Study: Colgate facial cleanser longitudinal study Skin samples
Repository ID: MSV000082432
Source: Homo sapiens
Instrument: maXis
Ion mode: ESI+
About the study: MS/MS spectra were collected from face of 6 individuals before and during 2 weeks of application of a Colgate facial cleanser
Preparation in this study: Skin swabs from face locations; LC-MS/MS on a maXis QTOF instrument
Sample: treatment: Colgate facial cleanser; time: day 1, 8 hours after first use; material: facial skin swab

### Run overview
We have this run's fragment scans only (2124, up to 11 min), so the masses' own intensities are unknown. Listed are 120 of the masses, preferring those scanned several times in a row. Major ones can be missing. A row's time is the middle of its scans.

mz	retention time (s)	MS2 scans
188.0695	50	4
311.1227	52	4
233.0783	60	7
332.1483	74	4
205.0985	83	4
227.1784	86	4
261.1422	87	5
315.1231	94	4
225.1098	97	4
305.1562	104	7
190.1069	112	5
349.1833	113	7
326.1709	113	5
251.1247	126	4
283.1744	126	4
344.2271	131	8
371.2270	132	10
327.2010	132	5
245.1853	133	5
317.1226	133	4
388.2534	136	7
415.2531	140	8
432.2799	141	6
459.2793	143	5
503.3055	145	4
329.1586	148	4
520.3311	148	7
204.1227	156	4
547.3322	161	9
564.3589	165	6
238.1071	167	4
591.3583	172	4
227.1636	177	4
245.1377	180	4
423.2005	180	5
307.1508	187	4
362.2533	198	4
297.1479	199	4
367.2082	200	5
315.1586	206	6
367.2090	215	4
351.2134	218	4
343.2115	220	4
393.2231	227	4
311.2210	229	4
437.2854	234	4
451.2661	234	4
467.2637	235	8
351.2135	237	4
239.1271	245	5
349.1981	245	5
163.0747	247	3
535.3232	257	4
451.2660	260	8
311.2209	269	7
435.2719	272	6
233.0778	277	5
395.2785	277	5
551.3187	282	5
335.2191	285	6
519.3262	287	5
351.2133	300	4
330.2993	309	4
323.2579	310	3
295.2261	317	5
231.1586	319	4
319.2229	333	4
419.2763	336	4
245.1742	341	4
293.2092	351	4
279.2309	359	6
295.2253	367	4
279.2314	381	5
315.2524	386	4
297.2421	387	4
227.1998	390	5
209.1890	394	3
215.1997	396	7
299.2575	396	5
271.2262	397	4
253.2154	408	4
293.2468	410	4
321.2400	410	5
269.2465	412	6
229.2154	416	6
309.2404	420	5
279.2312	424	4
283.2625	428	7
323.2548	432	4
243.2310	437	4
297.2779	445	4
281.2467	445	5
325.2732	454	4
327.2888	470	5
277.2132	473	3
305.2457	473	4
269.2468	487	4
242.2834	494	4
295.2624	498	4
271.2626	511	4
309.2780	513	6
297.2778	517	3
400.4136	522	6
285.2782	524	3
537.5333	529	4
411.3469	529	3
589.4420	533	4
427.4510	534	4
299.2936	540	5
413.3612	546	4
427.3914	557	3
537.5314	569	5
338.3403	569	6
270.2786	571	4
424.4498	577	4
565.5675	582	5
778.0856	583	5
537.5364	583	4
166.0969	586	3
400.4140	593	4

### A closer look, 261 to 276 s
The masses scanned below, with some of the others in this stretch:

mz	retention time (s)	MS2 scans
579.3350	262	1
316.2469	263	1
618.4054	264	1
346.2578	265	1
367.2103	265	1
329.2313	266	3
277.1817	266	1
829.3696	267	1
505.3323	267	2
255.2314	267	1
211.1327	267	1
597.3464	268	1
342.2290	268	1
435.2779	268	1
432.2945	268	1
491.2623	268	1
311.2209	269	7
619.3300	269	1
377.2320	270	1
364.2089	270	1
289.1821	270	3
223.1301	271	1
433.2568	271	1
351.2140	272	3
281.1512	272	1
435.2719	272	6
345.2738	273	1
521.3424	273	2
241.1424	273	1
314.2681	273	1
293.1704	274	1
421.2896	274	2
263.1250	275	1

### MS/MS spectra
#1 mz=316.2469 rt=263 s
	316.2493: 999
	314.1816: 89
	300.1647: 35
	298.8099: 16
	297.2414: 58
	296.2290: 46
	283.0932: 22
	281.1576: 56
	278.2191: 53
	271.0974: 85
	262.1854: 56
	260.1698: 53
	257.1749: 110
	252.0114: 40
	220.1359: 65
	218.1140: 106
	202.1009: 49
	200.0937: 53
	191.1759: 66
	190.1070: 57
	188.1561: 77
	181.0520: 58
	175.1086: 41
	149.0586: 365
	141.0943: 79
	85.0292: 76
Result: Ion formula probably C17H34NO4+. This scan alone may not settle the call.

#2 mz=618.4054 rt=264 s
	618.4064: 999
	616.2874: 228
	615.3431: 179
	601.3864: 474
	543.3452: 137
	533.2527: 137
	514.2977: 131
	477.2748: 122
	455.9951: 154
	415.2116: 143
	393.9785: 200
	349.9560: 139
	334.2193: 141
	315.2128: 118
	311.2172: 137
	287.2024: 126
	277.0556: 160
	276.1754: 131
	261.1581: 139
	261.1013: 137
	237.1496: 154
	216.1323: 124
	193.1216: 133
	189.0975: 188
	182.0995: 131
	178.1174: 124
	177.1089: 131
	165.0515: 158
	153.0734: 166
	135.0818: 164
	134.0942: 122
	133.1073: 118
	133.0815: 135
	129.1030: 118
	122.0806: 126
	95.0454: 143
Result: Fragments with one fitting formula: 129.1030 C6H13N2O+, 122.0806 C4H12NO3+.

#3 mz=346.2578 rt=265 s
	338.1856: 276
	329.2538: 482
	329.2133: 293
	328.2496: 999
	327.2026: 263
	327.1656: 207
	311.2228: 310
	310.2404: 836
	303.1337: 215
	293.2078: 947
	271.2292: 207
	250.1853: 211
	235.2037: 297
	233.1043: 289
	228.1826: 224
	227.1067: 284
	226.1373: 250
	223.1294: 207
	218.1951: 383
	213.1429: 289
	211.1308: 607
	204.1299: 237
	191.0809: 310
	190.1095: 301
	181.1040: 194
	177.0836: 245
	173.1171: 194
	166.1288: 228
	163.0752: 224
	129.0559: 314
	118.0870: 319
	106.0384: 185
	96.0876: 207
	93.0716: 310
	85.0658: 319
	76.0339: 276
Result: Ion formula probably C18H36NO5+.

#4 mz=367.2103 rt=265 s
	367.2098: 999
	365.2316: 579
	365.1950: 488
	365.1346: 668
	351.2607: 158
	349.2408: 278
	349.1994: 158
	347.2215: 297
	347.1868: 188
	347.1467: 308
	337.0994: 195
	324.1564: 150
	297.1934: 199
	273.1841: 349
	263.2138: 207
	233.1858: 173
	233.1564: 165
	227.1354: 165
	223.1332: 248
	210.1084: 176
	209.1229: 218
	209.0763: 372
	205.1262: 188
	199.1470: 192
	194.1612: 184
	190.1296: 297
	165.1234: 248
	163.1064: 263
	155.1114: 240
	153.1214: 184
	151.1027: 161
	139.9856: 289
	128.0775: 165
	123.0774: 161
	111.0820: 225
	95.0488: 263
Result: Ion formula probably C18H32NaO6+. The call may need more than this one scan. Much of the strong signal is not assigned to this ion.

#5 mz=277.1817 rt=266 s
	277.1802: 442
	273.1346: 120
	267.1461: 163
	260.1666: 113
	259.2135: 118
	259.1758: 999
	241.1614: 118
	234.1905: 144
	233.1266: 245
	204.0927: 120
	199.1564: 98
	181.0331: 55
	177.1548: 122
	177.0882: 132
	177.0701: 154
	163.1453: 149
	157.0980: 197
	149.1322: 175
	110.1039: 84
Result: Ion formula probably C14H29O3S+. This scan alone may not settle the call. Much of the strong signal is not assigned to this ion.

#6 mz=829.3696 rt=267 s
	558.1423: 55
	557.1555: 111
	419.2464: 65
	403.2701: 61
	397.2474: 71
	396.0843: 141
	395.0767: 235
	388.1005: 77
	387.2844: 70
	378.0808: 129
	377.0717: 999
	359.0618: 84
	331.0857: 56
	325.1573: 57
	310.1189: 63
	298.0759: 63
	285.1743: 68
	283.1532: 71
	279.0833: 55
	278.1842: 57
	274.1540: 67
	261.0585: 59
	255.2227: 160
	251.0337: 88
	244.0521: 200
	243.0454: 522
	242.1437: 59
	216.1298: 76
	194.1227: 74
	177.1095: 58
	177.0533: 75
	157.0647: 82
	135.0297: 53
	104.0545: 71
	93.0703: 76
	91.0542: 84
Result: Fragments with one fitting formula: 93.0703 C7H9+, 91.0542 C7H7+.

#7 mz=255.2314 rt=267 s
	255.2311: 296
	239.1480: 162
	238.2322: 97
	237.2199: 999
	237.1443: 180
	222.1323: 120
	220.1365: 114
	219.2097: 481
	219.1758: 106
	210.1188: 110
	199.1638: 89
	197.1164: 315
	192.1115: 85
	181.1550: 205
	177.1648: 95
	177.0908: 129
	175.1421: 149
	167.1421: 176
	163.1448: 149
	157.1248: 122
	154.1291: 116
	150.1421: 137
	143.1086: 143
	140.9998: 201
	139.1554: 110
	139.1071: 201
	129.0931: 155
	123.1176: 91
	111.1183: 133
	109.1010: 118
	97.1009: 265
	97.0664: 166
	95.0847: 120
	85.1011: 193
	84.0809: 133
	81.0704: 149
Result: Neutral losses: H2O to 237.2199, 2 H2O to 219.2097. Fragments with one fitting formula: 123.1176 C9H15+, 109.1010 C8H13+, 97.1009 C7H13+, 85.1011 C6H13+, 81.0704 C6H9+.

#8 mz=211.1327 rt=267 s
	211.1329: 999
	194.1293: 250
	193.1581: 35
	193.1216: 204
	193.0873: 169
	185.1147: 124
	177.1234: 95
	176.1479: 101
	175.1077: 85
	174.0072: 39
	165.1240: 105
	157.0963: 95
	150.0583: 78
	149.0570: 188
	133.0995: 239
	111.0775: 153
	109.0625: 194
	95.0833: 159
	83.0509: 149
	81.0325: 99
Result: C12H19O3+; most likely C12H18O3 as [M+H]+. No structure assigned.

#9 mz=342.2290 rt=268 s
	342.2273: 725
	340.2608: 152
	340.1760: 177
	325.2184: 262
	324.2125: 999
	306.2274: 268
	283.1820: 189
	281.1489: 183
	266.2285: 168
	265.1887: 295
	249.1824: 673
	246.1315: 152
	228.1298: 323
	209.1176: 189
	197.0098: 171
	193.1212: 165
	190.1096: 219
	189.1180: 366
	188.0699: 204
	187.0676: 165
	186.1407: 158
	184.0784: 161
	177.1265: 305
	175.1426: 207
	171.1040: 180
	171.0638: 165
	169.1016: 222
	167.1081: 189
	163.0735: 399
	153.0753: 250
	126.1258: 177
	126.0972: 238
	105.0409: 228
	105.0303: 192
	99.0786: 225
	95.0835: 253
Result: Ion formula probably C18H32NO5+. This scan alone may not settle the call.

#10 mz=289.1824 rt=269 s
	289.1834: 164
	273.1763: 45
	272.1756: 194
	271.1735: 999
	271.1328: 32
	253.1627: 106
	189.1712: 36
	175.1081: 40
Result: C15H29O3S+; most likely C15H28O3S as [M+H]+. No structure assigned. This scan alone may not settle the call.
Fragment ions: 289.1834 = precursor | 271.1735 = C15H27O2S+ (loss of H2O) | 253.1627 = C15H25OS+ (loss of 2 H2O)

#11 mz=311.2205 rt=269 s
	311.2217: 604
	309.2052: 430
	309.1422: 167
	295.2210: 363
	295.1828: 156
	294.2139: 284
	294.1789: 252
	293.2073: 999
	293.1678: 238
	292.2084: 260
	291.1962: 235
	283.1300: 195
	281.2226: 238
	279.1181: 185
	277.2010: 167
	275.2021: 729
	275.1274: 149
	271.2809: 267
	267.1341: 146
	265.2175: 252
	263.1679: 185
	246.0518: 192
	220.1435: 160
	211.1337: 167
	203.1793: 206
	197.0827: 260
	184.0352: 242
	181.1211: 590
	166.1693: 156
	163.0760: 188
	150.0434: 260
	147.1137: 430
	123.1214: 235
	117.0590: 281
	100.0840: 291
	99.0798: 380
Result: C18H31O4+; most likely C18H30O4 as [M+H]+. No structure assigned.

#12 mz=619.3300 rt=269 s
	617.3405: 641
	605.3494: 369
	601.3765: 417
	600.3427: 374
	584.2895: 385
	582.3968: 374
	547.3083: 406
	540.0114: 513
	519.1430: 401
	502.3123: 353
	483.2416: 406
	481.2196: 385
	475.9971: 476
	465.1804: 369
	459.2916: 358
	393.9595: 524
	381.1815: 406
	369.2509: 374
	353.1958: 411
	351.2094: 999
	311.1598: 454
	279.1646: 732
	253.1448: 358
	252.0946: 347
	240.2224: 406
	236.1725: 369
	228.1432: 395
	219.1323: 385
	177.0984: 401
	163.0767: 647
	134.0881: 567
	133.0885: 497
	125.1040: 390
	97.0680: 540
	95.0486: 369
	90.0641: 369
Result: Ion formula C28H52NaO13+; adduct and structure open. This ion alone may not settle the call.

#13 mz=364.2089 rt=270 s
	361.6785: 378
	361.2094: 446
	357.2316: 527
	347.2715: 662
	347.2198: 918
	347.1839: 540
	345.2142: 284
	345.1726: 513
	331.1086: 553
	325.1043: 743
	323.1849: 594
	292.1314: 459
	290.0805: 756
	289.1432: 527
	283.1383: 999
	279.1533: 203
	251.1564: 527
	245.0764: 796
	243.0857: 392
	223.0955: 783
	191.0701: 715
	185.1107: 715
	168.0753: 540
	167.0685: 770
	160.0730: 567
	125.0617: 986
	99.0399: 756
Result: Ion formula C18H31NNaO5+; adduct and structure open. This ion alone may not settle the call.

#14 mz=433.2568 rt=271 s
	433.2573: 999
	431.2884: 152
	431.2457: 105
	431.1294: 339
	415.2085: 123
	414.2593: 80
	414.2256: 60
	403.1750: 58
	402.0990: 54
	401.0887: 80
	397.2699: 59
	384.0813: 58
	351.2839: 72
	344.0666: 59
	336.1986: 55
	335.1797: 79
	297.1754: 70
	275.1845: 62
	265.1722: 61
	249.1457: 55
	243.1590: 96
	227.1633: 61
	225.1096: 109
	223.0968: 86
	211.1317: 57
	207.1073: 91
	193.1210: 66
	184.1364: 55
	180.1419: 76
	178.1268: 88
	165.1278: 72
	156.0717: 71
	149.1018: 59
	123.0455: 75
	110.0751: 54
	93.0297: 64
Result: Ion formula probably C23H38NaO6+. This ion alone may not settle the call.

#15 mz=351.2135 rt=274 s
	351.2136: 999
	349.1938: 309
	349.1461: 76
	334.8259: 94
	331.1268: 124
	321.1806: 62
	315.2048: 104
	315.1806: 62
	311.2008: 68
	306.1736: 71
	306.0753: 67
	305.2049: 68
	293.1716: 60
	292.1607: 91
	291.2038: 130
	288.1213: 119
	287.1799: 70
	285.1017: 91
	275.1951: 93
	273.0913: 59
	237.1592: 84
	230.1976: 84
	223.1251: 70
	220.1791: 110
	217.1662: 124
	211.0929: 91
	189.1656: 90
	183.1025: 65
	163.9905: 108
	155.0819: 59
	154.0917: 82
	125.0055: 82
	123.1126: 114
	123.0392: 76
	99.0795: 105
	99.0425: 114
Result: Ion formula C20H31O5+; adduct and structure open. This scan alone may not settle the call.

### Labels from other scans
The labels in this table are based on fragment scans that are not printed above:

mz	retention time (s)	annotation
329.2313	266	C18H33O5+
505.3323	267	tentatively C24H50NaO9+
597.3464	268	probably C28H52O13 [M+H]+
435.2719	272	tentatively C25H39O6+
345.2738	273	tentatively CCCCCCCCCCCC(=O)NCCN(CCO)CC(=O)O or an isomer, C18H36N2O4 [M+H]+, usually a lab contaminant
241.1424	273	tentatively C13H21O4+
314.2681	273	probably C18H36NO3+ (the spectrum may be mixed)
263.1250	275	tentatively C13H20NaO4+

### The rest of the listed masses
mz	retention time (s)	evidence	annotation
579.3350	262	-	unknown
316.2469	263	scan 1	tentatively C17H34NO4+
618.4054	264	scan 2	unknown
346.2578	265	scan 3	tentatively C18H36NO5+
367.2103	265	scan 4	tentatively C18H32NaO6+ (the spectrum may be mixed)
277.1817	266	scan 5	tentatively C14H29O3S+ (the spectrum may be mixed)
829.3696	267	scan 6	unknown
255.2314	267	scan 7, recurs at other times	unknown (perhaps background, or a peak's tail)
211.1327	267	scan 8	probably C12H18O3 [M+H]+
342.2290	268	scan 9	tentatively C18H32NO5+
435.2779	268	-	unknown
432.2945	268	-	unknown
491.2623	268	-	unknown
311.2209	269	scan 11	probably C18H30O4 [M+H]+
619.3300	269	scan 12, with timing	probably [M+Na]+ of the molecule that gives 597.3464 (C28H52O13)
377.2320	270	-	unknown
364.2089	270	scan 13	probably C18H31NNaO5+
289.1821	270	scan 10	probably C15H28O3S [M+H]+
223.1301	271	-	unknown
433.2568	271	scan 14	tentatively C23H38NaO6+
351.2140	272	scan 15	probably C20H31O5+
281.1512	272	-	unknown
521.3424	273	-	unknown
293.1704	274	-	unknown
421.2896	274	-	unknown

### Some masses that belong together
- At 268 s, 2 masses probably come from one molecule, C28H52O13: 597.3464 [M+H]+ and 619.3300 [M+Na]+.